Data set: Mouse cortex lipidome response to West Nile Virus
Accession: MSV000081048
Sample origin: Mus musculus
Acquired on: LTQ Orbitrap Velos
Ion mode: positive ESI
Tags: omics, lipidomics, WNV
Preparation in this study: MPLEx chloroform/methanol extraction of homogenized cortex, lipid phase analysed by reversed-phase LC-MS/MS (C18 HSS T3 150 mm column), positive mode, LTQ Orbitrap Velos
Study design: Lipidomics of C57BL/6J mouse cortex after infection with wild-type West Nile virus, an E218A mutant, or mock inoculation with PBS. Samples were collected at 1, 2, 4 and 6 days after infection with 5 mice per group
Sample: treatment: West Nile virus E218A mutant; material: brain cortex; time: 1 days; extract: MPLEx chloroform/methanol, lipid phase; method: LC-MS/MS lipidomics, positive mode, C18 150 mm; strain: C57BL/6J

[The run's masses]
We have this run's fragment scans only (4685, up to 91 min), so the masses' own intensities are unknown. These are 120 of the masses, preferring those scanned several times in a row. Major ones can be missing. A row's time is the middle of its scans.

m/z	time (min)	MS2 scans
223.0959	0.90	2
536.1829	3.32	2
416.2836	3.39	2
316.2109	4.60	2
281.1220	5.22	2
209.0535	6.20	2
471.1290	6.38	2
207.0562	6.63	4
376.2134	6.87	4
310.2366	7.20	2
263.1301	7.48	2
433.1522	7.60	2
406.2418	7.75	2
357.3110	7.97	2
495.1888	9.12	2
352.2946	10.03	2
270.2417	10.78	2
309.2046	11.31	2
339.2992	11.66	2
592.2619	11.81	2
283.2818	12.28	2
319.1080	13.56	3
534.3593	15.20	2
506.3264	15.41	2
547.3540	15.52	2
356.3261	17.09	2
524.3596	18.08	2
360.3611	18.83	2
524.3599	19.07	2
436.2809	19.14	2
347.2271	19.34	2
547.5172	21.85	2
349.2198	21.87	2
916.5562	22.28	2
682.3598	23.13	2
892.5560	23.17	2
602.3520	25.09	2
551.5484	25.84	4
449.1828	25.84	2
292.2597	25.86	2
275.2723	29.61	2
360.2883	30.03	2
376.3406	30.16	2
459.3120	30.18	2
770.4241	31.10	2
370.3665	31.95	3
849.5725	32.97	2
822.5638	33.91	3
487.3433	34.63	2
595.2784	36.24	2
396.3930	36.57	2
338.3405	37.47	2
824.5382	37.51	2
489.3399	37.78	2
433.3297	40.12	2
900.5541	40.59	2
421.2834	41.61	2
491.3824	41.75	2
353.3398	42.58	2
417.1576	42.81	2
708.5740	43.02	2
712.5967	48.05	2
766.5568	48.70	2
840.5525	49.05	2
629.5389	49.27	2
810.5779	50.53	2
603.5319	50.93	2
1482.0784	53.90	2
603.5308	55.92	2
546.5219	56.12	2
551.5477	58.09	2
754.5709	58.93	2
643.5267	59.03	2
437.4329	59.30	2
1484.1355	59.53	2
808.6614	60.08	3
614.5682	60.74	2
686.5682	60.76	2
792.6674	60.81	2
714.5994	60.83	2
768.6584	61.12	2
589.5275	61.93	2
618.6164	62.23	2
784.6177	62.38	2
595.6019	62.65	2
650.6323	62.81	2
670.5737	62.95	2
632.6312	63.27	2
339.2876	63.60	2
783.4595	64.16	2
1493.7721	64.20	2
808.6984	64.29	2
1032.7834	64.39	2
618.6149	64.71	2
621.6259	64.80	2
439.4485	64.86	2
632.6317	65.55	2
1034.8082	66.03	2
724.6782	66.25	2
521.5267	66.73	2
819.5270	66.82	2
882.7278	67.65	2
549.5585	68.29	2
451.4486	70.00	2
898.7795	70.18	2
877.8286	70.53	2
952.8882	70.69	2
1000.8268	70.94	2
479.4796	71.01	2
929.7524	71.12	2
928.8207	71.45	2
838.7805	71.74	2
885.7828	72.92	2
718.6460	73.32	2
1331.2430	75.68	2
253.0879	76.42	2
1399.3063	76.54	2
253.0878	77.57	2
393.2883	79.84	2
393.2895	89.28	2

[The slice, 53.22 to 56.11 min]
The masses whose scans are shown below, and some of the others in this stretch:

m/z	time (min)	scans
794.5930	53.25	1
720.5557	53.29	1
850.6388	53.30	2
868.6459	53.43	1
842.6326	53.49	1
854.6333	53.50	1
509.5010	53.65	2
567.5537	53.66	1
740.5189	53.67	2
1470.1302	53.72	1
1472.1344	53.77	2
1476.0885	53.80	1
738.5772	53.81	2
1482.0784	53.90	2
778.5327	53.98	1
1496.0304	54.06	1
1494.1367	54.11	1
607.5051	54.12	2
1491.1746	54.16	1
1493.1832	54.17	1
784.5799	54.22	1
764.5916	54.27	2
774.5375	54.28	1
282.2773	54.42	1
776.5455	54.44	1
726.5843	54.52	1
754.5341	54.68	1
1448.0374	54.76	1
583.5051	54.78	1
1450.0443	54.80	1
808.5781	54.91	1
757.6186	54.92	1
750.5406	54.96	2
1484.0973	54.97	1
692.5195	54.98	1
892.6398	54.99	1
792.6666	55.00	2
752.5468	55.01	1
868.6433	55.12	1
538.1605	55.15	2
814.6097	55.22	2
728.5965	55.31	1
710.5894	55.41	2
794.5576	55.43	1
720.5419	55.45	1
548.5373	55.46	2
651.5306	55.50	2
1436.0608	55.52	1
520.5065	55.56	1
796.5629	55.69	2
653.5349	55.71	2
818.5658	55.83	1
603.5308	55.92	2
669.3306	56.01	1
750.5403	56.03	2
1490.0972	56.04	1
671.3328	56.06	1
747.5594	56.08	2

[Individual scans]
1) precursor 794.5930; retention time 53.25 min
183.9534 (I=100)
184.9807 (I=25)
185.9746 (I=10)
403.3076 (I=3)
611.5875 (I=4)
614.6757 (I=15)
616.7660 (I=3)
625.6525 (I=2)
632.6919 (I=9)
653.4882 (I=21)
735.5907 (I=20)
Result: Best ion formula, uncertain: C46H83NO7P+. What was isolated is the M+2 isotope of that ion.

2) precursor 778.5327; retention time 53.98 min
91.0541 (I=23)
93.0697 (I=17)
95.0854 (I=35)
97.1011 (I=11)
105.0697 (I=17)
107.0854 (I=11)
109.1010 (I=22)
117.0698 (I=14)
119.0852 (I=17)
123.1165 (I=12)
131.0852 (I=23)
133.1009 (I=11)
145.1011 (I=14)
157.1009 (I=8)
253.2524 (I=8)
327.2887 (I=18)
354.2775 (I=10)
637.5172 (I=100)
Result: The ion is C44H77NO8P+. Confidence 0.97. Class: Glycerophospholipids.
Annotated peaks:
- 637.5172 = C42H69O4+ loss of C2H8NO4P
- 327.2887 = C20H39O3+
- 253.2524 = C17H33O+
- 157.1009 = C12H13+
- 145.1011 = C11H13+
- 133.1009 = C10H13+
- 131.0852 = C10H11+
- 123.1165 = C9H15+
- 119.0852 = C9H11+
- 117.0698 = C9H9+
- 109.1010 = C8H13+
- 107.0854 = C8H11+
- 105.0697 = C8H9+
- 97.1011 = C7H13+
- 95.0854 = C7H11+
- 93.0697 = C7H9+
- 91.0541 = C7H7+

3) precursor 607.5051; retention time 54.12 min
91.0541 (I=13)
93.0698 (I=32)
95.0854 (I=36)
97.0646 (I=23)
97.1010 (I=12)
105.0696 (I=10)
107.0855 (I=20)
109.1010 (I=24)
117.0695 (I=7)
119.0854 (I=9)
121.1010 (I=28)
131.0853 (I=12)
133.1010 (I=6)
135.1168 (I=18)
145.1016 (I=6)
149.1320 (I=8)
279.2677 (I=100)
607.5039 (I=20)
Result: Best ion formula, uncertain: C41H67O3+.
Annotated peaks:
- 607.5039 = C41H67O3+ precursor
- 279.2677 = C19H35O+
- 149.1320 = C11H17+
- 145.1016 = C11H13+
- 135.1168 = C10H15+
- 133.1010 = C10H13+
- 131.0853 = C10H11+
- 121.1010 = C9H13+
- 119.0854 = C9H11+
- 117.0695 = C9H9+
- 109.1010 = C8H13+
- 107.0855 = C8H11+
- 105.0696 = C8H9+
- 97.1010 = C7H13+
- 97.0646 = C6H9O+
- 95.0854 = C7H11+
- 93.0698 = C7H9+
- 91.0541 = C7H7+

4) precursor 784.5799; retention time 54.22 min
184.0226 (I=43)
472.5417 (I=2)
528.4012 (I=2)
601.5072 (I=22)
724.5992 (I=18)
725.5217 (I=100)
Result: Best ion formula, uncertain: C44H83NO8P+. This scan alone may not settle the call. Much of the strong signal is not assigned to this ion.

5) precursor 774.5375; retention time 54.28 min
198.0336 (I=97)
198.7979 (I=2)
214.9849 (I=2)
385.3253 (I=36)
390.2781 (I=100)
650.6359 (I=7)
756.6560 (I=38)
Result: Best ion formula, uncertain: C45H77NO7P+. Confidence 0.59.
Annotated peaks:
- 390.2781 = C27H36NO+

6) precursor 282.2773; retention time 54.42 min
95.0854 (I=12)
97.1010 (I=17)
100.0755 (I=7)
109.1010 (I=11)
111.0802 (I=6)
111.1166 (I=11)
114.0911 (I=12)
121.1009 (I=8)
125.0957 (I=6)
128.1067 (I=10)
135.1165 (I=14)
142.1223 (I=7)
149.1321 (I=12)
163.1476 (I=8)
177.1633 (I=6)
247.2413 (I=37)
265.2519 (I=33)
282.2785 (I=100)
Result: A weak lead: FA 18:1 amide, C18H35NO, [M+H]+. Confidence 0.51.
Annotated peaks:
- 282.2785 = C18H36NO+ precursor
- 265.2519 = C18H33O+ loss of NH3
- 247.2413 = C18H31+ loss of H2O + NH3
- 149.1321 = C11H17+
- 142.1223 = C8H16NO+ loss of C10H20
- 135.1165 = C10H15+
- 128.1067 = C7H14NO+ loss of C11H22
- 125.0957 = C8H13O+ loss of C10H23N
- 121.1009 = C9H13+
- 114.0911 = C6H12NO+ loss of C12H24
- 111.1166 = C8H15+ loss of C10H21NO
- 111.0802 = C7H11O+ loss of C11H25N
- 109.1010 = C8H13+ loss of C10H23NO
- 100.0755 = C5H10NO+ loss of C13H26
- 97.1010 = C7H13+ loss of C11H23NO
- 95.0854 = C7H11+ loss of C11H25NO

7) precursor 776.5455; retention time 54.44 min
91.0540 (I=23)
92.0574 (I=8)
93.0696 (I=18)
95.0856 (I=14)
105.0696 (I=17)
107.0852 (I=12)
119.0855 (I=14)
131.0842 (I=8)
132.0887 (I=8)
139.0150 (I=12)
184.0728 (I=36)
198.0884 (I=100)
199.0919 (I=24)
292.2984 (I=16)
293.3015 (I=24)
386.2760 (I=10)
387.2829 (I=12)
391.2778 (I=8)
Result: Best ion formula, uncertain: C45H77NO7P+. What was isolated is the M+2 isotope of that ion. Confidence 0.52.

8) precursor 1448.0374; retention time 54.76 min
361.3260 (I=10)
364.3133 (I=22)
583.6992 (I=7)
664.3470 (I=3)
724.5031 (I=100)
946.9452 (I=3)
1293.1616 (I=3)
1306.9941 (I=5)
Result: Best ion formula, uncertain: C82H149N2O14P2+. This ion alone may not settle the call. Much of the strong signal is not assigned to this ion.

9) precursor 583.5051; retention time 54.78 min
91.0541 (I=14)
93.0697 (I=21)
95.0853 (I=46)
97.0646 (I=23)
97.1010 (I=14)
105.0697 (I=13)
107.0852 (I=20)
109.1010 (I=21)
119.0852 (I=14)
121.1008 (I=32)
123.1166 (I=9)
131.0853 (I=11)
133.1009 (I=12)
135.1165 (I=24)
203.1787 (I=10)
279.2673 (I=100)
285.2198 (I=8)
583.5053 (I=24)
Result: Best ion formula, uncertain: C39H67O3+. Confidence 0.51.
Annotated peaks:
- 583.5053 = C39H67O3+ precursor
- 285.2198 = C20H29O+
- 279.2673 = C19H35O+
- 203.1787 = C15H23+
- 135.1165 = C10H15+
- 133.1009 = C10H13+
- 131.0853 = C10H11+
- 123.1166 = C9H15+
- 121.1008 = C9H13+
- 119.0852 = C9H11+
- 109.1010 = C8H13+
- 107.0852 = C8H11+
- 105.0697 = C8H9+
- 97.1010 = C7H13+
- 97.0646 = C6H9O+
- 95.0853 = C7H11+
- 93.0697 = C7H9+
- 91.0541 = C7H7+

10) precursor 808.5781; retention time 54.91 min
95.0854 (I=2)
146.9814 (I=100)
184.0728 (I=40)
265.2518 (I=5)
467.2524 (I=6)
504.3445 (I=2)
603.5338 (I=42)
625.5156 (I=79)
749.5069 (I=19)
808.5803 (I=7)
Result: A weak lead: PC 36:2, C44H84NO8P, [M+Na]+. This scan alone may not settle the call. Confidence 0.63.
Annotated peaks:
- 808.5803 = C44H84NNaO8P+ precursor
- 749.5069 = C41H75NaO8P+ loss of C3H9N
- 603.5338 = C39H71O4+
- 467.2524 = C23H41NaO6P+
- 265.2518 = C18H33O+
- 146.9814 = C2H5NaO4P+

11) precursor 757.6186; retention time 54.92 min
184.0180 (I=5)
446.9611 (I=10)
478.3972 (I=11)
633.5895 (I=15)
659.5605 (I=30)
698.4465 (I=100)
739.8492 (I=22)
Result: Best ion formula, uncertain: C43H86N2O6P+.

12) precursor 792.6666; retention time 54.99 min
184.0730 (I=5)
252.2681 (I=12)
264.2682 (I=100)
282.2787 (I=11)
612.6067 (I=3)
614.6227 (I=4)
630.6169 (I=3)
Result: A weak lead: HexCer 42:2;O2, C48H91NO8, [M+H-H2O]+. Confidence 0.55.
Annotated peaks:
- 614.6227 = C42H80NO+ loss of C6H10O6
- 282.2787 = C18H36NO+
- 264.2682 = C18H34N+
- 252.2681 = C17H34N+

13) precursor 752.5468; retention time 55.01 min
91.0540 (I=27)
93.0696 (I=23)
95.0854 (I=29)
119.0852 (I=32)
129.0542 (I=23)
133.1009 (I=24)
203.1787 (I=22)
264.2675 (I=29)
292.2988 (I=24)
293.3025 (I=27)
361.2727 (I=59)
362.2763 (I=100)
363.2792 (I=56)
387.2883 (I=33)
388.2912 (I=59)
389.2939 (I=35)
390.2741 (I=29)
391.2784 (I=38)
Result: Best ion formula, uncertain: C43H77NO7P+. What was isolated is the M+2 isotope of that ion. Confidence 0.67.

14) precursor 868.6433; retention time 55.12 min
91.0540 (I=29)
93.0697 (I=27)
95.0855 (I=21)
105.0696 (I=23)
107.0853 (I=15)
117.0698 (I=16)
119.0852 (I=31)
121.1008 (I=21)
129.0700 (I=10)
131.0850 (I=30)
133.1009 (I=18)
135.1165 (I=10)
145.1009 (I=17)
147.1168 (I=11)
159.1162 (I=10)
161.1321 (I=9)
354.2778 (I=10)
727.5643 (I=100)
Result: Fragments with one fitting formula: 161.1321 C12H17+, 159.1162 C12H15+, 147.1168 C11H15+, 145.1009 C11H13+, 135.1165 C10H15+, 133.1009 C10H13+, 131.0850 C10H11+, 129.0700 C10H9+, 121.1008 C9H13+, 119.0852 C9H11+, 117.0698 C9H9+, 107.0853 C8H11+, 105.0696 C8H9+, 95.0855 C7H11+, 93.0697 C7H9+, 91.0540 C7H7+. Often a marker: 91.0540 (benzyl or tropylium); isomers are possible.

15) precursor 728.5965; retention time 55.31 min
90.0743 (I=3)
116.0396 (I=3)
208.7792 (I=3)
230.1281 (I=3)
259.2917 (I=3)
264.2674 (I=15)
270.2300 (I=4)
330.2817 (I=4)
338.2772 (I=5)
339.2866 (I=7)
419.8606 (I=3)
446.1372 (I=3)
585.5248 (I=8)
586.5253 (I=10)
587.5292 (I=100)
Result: Best ion formula, uncertain: C42H82NO8+. This scan alone may not settle the call.

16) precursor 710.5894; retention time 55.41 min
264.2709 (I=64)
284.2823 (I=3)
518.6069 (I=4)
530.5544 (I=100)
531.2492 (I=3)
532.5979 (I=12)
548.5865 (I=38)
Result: Best ion formula, uncertain: C42H80NO7+. This scan alone may not settle the call.

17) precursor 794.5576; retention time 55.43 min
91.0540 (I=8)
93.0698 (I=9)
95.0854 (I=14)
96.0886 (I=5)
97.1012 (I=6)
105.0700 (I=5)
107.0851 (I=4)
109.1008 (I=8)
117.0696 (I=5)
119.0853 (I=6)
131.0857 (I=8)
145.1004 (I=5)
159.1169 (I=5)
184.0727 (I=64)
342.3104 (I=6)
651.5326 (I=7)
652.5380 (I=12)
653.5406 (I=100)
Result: Precursor loses C2H8NO4P to 653.5406. Fragments with one fitting formula: 131.0857 C10H11+, 119.0853 C9H11+, 109.1008 C8H13+, 97.1012 C7H13+, 95.0854 C7H11+, 93.0698 C7H9+, 91.0540 C7H7+.

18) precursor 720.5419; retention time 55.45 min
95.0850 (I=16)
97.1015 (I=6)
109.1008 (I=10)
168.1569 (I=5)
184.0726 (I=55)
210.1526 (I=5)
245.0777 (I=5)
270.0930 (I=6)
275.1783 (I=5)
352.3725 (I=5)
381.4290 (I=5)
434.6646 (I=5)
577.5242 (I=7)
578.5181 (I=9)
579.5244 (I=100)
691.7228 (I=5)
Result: Precursor loses C2H8NO4P to 579.5244. Fragments with one fitting formula: 109.1008 C8H13+, 97.1015 C7H13+, 95.0850 C7H11+.

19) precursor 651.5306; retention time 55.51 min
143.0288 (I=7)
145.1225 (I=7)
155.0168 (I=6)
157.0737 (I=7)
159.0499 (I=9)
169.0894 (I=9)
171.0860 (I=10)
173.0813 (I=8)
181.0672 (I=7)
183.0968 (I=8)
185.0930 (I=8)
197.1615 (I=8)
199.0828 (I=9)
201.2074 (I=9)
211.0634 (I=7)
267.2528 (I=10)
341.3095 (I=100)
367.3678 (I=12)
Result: The ion is C43H71O4+. This scan alone may not settle the call. Much of the strong signal is not assigned to this ion.

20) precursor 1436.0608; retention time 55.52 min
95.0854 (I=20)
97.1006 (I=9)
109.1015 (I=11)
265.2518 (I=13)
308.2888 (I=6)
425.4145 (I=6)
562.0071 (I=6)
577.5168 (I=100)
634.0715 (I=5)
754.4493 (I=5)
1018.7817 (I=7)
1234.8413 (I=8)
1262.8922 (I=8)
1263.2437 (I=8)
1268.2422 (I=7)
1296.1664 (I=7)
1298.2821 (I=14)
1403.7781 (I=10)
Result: The ion is C78H153N2O16P2+. This ion alone may not settle the call. Much of the strong signal is not assigned to this ion.

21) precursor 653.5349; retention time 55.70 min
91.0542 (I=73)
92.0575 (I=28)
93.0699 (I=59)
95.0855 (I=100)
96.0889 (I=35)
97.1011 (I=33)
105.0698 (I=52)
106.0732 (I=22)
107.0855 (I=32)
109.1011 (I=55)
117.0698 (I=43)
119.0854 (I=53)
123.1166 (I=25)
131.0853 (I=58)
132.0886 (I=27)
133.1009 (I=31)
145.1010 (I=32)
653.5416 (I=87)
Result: Fragments with one fitting formula: 145.1010 C11H13+, 133.1009 C10H13+, 131.0853 C10H11+, 123.1166 C9H15+, 119.0854 C9H11+, 117.0698 C9H9+, 109.1011 C8H13+, 107.0855 C8H11+, 105.0698 C8H9+, 97.1011 C7H13+, 95.0855 C7H11+, 93.0699 C7H9+, 91.0542 C7H7+. Often a marker: 91.0542 (benzyl or tropylium); isomers are possible.

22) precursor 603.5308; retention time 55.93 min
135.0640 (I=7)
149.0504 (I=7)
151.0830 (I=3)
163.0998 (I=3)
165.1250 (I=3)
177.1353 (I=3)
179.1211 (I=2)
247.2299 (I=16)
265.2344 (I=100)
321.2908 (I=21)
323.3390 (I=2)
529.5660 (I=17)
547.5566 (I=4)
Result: The ion is C39H71O4+. This scan alone may not settle the call.

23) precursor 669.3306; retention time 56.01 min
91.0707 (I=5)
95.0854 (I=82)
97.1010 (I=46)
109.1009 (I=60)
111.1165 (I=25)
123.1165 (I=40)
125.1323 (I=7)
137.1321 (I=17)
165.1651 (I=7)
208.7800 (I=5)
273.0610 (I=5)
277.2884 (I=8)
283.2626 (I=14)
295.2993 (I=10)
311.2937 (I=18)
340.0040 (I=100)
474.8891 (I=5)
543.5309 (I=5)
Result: Fragments with one fitting formula: 137.1321 C10H17+, 125.1323 C9H17+, 123.1165 C9H15+, 111.1165 C8H15+, 109.1009 C8H13+, 97.1010 C7H13+, 95.0854 C7H11+.

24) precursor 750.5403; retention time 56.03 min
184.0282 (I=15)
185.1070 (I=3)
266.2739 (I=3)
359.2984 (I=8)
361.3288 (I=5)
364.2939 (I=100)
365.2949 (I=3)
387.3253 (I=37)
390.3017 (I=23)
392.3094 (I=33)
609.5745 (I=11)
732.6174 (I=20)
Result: The ion is C43H77NO7P+. This scan alone may not settle the call.

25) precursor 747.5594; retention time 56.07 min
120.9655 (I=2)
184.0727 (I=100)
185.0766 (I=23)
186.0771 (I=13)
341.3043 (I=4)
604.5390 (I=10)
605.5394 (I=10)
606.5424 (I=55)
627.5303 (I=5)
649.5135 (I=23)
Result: Best ion formula, uncertain: C40H80N2O8P+. This scan alone may not settle the call. Confidence 0.76.
Annotated peaks:
- 606.5424 = C38H72NO4+ loss of C2H8NO4P
- 604.5390 = C35H75NO4P+ loss of C5H5NO4
- 341.3043 = C21H41O3+
- 184.0727 = C5H15NO4P+

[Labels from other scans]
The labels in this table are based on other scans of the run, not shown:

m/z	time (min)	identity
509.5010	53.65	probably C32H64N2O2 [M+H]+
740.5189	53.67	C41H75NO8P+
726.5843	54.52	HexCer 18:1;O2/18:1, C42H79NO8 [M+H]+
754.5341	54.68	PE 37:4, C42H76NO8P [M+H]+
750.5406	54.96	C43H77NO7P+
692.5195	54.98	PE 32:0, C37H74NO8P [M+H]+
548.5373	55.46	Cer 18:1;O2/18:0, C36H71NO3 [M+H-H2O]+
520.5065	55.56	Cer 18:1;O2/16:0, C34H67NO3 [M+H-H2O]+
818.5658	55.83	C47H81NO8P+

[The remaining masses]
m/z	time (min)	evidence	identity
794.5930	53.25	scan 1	perhaps an isotope peak of C46H83NO7P+
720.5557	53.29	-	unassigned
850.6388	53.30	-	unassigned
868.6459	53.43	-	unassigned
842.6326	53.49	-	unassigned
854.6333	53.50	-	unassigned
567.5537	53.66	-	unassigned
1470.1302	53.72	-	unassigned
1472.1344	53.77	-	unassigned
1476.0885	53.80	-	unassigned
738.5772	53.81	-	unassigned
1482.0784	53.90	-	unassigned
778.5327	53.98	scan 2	C44H77NO8P+
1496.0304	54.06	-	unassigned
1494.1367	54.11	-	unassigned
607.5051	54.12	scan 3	tentatively C41H67O3+
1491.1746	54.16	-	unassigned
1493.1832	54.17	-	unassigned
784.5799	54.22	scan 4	tentatively C44H83NO8P+ (the spectrum may be mixed)
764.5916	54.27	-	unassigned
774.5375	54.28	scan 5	tentatively C45H77NO7P+
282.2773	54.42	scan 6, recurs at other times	tentatively FA 18:1 amide, C18H35NO [M+H]+, usually a lab contaminant (perhaps background, or a peak's tail)
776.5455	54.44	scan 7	perhaps an isotope peak of C45H77NO7P+
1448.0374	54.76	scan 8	tentatively C82H149N2O14P2+ (the spectrum may be mixed)
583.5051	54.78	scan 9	tentatively C39H67O3+
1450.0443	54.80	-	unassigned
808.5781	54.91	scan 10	tentatively PC 36:2, C44H84NO8P [M+Na]+
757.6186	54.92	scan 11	tentatively C43H86N2O6P+
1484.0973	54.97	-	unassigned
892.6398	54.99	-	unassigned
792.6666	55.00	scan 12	tentatively HexCer 42:2;O2, C48H91NO8 [M+H-H2O]+
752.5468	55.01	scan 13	perhaps an isotope peak of C43H77NO7P+
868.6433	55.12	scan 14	unassigned
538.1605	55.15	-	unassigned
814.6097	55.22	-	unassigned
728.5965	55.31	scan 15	tentatively C42H82NO8+
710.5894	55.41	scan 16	tentatively C42H80NO7+
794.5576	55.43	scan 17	unassigned
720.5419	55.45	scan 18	unassigned
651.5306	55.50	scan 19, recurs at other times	probably C43H71O4+ (the spectrum may be mixed) (perhaps background, or a peak's tail)
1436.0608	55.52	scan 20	probably C78H153N2O16P2+ (the spectrum may be mixed)
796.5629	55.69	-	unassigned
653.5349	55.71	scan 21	unassigned
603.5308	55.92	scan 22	probably C39H71O4+
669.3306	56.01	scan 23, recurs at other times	unassigned (perhaps background, or a peak's tail)
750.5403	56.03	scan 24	probably C43H77NO7P+
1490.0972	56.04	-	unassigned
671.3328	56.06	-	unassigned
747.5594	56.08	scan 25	tentatively C40H80N2O8P+